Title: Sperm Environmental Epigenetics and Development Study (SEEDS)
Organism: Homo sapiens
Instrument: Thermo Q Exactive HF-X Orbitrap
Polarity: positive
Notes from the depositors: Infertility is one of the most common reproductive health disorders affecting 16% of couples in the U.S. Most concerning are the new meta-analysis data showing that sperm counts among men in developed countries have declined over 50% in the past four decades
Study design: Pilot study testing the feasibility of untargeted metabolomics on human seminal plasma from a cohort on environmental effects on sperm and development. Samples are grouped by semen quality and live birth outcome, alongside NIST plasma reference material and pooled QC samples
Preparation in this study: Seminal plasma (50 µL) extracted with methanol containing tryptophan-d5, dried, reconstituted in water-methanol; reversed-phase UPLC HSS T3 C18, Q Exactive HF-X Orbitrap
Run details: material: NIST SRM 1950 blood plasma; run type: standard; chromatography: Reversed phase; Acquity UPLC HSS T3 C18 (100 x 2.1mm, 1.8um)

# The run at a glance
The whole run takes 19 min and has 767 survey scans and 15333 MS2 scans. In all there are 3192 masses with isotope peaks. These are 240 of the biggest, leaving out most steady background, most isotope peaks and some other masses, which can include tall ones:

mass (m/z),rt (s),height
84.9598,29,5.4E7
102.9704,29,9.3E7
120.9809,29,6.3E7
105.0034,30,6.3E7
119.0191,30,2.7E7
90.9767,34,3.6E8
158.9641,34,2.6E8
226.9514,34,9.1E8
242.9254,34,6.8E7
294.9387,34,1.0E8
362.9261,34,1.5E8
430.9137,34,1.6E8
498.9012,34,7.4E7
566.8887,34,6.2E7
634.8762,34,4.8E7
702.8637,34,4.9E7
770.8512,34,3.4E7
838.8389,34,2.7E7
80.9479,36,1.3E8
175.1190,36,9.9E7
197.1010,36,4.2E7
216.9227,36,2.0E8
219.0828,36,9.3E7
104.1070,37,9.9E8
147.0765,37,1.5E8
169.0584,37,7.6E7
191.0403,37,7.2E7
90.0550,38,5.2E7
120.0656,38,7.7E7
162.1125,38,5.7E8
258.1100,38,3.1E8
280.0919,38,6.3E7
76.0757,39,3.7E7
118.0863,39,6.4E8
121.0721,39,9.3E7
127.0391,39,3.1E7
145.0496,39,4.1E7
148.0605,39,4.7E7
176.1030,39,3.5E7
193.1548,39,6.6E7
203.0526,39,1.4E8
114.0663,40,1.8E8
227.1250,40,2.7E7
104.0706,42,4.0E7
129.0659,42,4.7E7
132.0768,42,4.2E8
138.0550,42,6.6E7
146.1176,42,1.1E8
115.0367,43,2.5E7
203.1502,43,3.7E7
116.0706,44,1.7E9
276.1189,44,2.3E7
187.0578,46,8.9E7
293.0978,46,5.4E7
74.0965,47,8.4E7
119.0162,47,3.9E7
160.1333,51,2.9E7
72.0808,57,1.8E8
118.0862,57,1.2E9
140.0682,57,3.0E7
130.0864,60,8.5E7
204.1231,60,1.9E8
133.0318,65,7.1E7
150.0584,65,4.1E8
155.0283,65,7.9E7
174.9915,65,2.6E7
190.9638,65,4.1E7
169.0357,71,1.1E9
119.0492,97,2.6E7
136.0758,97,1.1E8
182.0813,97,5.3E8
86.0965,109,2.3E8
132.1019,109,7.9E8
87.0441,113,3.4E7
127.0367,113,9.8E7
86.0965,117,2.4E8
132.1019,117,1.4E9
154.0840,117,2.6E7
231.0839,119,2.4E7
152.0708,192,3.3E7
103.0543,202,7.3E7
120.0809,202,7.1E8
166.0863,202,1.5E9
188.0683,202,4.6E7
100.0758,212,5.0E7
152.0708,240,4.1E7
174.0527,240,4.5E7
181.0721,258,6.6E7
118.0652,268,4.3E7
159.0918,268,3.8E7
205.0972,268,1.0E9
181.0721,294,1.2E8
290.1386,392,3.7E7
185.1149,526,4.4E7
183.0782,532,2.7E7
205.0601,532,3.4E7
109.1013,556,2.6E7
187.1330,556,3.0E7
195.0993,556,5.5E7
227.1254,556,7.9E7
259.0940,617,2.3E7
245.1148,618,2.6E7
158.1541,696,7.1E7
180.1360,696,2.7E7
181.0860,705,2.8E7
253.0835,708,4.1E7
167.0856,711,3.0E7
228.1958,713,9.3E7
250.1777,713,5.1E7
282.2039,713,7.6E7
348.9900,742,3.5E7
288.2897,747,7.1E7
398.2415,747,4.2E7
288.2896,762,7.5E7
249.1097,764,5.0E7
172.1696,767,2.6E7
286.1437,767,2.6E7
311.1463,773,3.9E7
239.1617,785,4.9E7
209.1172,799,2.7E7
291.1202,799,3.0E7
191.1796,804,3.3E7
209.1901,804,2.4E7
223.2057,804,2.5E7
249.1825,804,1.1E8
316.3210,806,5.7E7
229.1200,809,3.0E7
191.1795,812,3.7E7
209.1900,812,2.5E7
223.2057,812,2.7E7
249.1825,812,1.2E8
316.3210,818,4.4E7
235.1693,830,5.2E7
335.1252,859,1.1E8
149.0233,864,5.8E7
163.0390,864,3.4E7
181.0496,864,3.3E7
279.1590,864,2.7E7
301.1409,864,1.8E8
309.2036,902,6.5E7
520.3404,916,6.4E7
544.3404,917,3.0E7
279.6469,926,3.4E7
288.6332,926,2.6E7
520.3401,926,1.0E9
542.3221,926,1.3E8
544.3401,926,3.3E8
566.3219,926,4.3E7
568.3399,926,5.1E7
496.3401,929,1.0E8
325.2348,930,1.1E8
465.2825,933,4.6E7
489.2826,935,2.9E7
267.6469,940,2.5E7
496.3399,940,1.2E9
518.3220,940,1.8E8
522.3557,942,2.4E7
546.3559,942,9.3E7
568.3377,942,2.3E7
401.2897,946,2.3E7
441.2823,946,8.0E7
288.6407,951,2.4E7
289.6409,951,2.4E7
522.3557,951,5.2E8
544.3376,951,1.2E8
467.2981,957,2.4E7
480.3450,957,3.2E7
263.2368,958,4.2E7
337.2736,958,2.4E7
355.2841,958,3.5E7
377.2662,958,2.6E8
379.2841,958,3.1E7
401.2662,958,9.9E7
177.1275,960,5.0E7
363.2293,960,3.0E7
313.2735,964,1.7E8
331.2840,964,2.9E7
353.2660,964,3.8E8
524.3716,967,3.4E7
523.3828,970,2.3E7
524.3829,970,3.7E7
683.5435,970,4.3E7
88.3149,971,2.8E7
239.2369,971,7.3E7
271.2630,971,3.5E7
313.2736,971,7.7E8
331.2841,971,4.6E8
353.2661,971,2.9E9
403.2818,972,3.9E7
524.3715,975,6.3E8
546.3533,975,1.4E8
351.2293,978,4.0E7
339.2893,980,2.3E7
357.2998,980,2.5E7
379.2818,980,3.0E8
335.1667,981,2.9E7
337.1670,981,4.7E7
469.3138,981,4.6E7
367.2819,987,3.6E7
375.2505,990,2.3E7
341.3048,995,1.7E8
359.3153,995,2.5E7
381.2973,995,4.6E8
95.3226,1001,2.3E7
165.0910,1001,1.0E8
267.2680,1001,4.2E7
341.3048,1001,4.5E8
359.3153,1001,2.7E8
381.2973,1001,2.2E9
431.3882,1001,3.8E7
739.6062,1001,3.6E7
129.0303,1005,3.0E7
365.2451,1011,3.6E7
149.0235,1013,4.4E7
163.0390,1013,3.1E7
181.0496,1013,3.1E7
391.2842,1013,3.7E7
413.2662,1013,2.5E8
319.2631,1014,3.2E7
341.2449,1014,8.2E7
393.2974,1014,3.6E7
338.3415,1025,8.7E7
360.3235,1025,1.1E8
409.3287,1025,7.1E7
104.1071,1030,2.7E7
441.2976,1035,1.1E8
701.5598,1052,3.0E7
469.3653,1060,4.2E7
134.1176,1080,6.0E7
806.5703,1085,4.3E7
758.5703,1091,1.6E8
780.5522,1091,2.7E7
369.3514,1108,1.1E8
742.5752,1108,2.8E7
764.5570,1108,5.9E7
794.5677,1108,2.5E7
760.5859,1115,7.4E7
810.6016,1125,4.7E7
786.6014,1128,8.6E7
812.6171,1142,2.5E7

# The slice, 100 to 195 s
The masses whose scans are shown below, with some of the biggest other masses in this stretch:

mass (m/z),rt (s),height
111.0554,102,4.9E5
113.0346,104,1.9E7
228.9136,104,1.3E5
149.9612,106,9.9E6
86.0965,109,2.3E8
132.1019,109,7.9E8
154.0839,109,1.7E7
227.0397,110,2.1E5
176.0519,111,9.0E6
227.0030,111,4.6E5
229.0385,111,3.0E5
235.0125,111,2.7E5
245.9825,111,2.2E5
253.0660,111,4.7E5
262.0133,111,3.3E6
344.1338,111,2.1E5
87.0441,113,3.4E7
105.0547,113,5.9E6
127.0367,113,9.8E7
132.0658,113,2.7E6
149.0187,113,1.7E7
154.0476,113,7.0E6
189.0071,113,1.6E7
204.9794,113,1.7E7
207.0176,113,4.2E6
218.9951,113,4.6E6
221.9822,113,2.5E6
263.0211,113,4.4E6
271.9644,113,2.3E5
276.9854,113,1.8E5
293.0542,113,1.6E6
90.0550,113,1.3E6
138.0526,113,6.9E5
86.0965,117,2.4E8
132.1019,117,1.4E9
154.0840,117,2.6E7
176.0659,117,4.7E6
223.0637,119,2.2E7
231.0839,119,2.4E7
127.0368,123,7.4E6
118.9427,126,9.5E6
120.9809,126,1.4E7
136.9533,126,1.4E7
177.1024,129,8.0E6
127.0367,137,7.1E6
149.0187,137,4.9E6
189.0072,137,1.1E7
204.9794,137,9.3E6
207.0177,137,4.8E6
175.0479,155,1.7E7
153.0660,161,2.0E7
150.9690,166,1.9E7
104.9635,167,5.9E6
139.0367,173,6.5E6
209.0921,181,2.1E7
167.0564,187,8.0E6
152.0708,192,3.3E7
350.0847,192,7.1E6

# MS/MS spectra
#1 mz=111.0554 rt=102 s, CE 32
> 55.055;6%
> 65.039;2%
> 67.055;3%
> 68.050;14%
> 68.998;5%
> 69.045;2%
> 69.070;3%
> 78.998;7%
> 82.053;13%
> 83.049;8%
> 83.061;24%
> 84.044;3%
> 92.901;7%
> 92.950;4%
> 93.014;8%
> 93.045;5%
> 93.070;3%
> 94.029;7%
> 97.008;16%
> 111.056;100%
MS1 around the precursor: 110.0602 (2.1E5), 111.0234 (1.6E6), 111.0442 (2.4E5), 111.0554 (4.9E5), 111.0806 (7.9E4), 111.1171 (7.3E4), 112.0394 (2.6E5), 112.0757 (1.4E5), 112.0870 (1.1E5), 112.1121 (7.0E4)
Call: C5H7N2O+; most likely C5H6N2O as [M+H]+. No structure assigned. Confidence 0.80. The spectrum may be mixed.
Ranked candidates for C5H6N2O [M+H]+: Imidazole-4-acetaldehyde, O=CCc1c[nH]cn1, p=17%; none of these, p=83%
Assigned peaks: 55.055 C4H7+ (loss of CN2O); 68.050 C4H6N+ (loss of HNCO); 69.045 C3H5N2+ (loss of C2H2O); 83.061 C4H7N2+ (loss of CO); 84.044 C4H6NO+ (loss of HCN); 93.045 C5H5N2+ (loss of H2O); 94.029 C5H4NO+ (loss of NH3); 111.056 precursor

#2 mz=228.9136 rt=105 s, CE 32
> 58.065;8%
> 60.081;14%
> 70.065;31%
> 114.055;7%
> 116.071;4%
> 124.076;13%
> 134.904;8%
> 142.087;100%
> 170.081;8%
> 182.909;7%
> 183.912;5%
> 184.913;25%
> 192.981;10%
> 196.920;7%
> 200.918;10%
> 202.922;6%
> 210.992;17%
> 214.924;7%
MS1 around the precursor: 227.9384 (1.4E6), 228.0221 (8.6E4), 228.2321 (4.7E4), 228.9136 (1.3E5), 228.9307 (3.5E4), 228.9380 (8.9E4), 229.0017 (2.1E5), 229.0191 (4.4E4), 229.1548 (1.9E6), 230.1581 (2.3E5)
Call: Not annotated. The spectrum may be mixed.

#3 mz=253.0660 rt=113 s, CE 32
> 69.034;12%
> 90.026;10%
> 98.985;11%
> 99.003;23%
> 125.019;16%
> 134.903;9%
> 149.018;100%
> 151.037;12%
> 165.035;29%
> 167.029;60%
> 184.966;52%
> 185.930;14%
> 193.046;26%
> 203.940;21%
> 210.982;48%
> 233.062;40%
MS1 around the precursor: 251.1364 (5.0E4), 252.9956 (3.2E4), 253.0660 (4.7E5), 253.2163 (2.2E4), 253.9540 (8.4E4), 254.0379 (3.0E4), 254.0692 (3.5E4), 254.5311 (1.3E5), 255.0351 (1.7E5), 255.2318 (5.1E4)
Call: Mass differences fit C2H4O2 to 193.046. By mass alone: 69.034 C4H5O+.

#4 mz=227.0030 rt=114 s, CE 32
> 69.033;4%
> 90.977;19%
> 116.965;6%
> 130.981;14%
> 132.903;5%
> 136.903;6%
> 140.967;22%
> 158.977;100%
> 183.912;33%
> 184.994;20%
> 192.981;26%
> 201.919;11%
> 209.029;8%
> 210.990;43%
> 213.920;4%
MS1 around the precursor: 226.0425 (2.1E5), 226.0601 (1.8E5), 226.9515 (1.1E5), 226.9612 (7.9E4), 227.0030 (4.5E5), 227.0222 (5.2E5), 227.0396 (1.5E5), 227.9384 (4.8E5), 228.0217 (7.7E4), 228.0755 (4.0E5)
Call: Likely inorganic or metal-containing ion. Confidence 0.80. The spectrum may be mixed.

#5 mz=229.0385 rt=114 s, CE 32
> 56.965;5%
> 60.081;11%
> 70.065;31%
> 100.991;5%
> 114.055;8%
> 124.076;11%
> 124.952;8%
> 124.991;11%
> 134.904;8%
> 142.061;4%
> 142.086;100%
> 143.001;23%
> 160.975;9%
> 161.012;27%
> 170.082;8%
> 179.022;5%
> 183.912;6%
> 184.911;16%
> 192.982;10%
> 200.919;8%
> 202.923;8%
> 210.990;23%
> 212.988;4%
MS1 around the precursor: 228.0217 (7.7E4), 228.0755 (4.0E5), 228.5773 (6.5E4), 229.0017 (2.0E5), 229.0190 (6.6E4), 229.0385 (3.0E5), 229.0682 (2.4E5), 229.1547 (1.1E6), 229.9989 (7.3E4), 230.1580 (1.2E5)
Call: By mass alone: 124.076 C7H10NO+, 114.055 C5H8NO2+, 70.065 C4H8N+. The spectrum may be mixed.

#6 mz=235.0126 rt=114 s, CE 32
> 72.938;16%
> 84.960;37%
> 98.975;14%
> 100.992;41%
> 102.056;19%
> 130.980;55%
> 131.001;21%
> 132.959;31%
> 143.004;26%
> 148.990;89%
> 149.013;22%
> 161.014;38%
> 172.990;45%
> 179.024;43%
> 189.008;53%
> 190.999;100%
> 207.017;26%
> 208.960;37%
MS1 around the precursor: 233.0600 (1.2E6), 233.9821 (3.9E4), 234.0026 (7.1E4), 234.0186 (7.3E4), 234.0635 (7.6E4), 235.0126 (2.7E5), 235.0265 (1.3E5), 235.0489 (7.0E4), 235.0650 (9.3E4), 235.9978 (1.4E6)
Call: Mass differences fit CH2O2 to 189.008. By mass alone: 102.056 C4H8NO2+. The spectrum may be mixed.

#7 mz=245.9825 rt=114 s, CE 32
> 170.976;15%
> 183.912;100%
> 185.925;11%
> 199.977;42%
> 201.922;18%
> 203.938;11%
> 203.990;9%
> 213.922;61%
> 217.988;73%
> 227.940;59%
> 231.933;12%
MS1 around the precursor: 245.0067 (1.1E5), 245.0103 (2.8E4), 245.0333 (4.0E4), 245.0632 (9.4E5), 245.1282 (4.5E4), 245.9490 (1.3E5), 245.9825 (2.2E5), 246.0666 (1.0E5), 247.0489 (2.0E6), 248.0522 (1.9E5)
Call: Likely inorganic or metal-containing ion. Confidence 0.80. The spectrum may be mixed.

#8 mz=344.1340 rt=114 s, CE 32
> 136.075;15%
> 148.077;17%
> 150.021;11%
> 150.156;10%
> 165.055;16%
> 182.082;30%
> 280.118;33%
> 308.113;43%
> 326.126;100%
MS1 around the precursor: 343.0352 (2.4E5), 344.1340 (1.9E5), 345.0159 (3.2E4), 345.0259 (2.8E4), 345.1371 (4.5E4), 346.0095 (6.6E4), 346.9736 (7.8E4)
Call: Ion formula C15H22NO8+; adduct and structure open. A better scan would help confirm this.

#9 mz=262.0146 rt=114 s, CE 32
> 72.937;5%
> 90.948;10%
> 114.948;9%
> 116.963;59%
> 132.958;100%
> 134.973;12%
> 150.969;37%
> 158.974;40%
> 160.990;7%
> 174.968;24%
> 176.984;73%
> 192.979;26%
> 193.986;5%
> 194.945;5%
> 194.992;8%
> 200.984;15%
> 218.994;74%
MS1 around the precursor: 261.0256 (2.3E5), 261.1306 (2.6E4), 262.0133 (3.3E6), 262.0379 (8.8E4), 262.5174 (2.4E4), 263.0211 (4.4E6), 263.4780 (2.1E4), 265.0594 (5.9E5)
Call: Likely inorganic or metal-containing ion. Confidence 0.80.

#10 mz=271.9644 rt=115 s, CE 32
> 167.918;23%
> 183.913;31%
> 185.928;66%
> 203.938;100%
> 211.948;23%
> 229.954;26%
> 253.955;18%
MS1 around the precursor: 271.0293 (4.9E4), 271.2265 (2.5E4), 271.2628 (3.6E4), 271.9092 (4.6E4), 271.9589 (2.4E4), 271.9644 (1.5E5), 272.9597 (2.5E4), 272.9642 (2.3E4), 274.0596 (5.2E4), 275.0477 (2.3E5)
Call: Likely inorganic or metal-containing ion. Confidence 0.80.

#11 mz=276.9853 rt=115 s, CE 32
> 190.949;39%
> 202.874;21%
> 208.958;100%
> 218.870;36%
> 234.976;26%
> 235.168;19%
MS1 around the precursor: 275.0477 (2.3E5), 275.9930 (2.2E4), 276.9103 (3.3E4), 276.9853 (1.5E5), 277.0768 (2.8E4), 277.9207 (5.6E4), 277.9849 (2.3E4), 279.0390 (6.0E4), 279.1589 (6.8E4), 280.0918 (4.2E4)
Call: Likely inorganic or metal-containing ion. Confidence 0.80.

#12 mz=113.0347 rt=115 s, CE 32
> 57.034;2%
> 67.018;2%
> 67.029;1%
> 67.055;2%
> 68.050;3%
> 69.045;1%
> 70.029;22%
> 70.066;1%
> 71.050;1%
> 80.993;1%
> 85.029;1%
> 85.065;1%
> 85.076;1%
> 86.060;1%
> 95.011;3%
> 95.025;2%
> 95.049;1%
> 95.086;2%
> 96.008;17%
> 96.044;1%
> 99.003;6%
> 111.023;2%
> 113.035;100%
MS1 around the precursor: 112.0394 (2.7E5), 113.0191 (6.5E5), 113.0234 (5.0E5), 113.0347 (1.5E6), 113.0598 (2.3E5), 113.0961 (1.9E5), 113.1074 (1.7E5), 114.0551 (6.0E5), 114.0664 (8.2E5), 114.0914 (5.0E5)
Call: [M+H]+ of C4H4N2O2; best candidate, uncertain: Uracil, O=c1cc[nH]c(=O)[nH]1. Confidence 0.67. The spectrum may be mixed.
Ranked candidates for C4H4N2O2 [M+H]+: Uracil, O=c1cc[nH]c(=O)[nH]1, p=67%; none of these, p=33%
Assigned peaks: 57.034 C3H5O+ (loss of CN2O); 67.029 C3H3N2+ (loss of CH2O2); 69.045 C3H5N2+ (loss of CO2); 70.029 C3H4NO+ (loss of HNCO); 95.025 C4H3N2O+ (loss of H2O); 96.008 C4H2NO2+ (loss of NH3); 113.035 precursor

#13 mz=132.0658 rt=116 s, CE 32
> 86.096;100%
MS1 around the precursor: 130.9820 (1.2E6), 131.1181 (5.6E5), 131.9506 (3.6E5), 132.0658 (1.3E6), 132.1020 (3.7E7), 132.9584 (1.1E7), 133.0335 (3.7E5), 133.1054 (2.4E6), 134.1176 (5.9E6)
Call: Tentative composition C5H10NO3+. Much of the strong signal is not assigned to this ion. The spectrum may be mixed.

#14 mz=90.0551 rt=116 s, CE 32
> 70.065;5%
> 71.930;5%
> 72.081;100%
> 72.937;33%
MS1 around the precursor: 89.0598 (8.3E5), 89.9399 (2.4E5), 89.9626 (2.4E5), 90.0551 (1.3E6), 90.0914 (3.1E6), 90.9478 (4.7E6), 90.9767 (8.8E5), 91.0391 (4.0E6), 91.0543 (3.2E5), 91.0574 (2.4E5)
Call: No annotation. The spectrum may be mixed.

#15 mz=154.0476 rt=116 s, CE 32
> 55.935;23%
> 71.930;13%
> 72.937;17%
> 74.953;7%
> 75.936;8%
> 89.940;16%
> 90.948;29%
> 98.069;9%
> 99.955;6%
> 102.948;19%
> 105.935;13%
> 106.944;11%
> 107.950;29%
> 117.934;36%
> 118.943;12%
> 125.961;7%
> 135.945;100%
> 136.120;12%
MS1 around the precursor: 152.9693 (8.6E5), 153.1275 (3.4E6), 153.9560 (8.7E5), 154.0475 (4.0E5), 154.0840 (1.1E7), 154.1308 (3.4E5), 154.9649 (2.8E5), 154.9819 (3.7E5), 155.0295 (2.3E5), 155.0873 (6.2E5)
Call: Likely inorganic or metal-containing ion. Confidence 0.80. The spectrum may be mixed.

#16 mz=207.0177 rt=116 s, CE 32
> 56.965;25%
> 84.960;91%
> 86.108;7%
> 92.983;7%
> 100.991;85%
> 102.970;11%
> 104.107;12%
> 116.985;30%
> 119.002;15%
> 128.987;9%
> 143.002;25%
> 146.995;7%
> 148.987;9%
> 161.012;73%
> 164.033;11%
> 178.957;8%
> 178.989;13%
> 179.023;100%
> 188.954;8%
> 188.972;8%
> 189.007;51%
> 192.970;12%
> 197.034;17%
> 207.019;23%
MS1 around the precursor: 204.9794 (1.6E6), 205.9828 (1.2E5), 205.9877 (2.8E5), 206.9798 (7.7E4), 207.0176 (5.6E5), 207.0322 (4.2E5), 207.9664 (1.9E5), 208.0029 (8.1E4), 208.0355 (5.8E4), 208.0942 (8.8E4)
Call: Reads as calcium adduct ion (CaC5H11O6+). Confidence 0.72. The spectrum may be mixed.

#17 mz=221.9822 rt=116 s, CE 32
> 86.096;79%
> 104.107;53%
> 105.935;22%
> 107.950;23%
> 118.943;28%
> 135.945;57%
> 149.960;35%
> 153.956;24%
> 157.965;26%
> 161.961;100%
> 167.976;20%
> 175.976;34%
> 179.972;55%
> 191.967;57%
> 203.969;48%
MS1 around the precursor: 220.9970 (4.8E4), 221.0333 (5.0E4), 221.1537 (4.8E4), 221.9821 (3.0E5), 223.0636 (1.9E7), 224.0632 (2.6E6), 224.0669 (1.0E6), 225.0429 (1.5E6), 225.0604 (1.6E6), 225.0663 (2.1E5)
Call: Likely inorganic or metal-containing ion. Confidence 0.80.

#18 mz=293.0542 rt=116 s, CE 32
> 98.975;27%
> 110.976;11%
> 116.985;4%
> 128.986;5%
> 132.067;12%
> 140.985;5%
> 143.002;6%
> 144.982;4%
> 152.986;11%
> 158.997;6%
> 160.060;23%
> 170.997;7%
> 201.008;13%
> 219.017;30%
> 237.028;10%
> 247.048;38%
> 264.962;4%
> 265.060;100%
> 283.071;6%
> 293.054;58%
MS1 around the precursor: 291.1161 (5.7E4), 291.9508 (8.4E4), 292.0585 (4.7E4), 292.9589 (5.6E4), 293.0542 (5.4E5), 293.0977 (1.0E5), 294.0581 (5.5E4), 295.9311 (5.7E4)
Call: Reads as calcium adduct ion (CaC9H17O8+). Confidence 0.96.

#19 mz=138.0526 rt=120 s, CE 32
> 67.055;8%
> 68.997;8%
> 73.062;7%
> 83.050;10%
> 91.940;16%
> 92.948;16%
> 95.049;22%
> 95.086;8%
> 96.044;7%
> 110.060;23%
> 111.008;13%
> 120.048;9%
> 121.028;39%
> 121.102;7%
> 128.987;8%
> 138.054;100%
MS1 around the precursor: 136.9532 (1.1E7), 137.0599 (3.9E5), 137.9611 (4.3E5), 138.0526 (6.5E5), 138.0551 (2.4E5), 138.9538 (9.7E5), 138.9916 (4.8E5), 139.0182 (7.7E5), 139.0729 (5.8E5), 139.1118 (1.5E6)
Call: By mass alone: 96.044 C5H6NO+, 83.050 C5H7O+, 67.055 C5H7+. The spectrum may be mixed.

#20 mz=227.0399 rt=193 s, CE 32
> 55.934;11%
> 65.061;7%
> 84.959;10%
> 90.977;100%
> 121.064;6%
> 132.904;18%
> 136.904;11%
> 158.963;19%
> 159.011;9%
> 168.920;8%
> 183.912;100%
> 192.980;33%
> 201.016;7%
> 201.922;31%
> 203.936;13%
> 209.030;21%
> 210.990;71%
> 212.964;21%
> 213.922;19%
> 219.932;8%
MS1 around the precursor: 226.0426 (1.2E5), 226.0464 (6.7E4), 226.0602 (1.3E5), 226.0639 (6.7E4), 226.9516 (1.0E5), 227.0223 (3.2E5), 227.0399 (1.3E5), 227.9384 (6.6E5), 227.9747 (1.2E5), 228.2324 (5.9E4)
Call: Likely inorganic or metal-containing ion. Confidence 0.80. The spectrum may be mixed.

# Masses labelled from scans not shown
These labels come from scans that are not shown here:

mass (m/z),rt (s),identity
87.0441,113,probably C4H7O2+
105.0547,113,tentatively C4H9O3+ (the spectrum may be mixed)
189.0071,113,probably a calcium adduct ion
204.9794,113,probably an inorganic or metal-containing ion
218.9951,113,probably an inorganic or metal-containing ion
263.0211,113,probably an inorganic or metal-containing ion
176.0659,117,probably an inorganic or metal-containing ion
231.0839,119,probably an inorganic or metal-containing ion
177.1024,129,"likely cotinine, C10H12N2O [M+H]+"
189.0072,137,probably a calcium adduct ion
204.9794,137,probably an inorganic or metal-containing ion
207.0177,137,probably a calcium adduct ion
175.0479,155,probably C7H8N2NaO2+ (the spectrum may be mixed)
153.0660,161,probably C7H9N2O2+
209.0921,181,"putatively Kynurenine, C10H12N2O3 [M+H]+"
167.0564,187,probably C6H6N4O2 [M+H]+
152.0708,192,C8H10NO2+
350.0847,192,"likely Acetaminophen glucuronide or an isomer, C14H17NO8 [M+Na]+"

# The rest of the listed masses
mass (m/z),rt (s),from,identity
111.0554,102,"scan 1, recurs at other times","probably C5H6N2O [M+H]+ (the spectrum may be mixed) (perhaps background, or a peak's tail)"
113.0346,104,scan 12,"tentatively Uracil, C4H4N2O2 [M+H]+ (the spectrum may be mixed)"
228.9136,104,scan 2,no label
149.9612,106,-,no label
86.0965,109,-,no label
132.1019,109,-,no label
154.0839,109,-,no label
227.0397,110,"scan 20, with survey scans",probably an isotope peak of 225.0429
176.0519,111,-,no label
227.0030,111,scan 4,probably an inorganic or metal-containing ion
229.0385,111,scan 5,no label
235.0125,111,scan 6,no label
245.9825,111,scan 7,probably an inorganic or metal-containing ion
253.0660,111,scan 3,no label
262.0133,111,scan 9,probably an inorganic or metal-containing ion
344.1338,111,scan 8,probably C15H22NO8+
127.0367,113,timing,probably [M+Na]+ of the molecule that gives 105.0547 (tentatively C4H8O3)
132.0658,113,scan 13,tentatively C5H10NO3+ (the spectrum may be mixed)
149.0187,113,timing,probably [M+2Na-H]+ of the molecule that gives 105.0547 (tentatively C4H8O3)
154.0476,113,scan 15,probably an inorganic or metal-containing ion
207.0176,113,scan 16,probably a calcium adduct ion
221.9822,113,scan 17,probably an inorganic or metal-containing ion
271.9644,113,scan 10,probably an inorganic or metal-containing ion
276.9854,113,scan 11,probably an inorganic or metal-containing ion
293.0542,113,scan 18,probably a calcium adduct ion
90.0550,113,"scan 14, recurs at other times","no label (perhaps background, or a peak's tail)"
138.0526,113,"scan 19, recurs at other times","no label (perhaps background, or a peak's tail)"
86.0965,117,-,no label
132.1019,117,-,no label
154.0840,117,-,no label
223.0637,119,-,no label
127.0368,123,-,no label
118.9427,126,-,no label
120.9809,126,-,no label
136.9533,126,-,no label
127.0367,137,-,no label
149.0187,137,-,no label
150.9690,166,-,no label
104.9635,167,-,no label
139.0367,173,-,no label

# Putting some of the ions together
- At 113 s, 3 masses probably come from one molecule, C4H8O3: 105.0547 [M+H]+, 127.0367 [M+Na]+ and 149.0187 [M+2Na-H]+.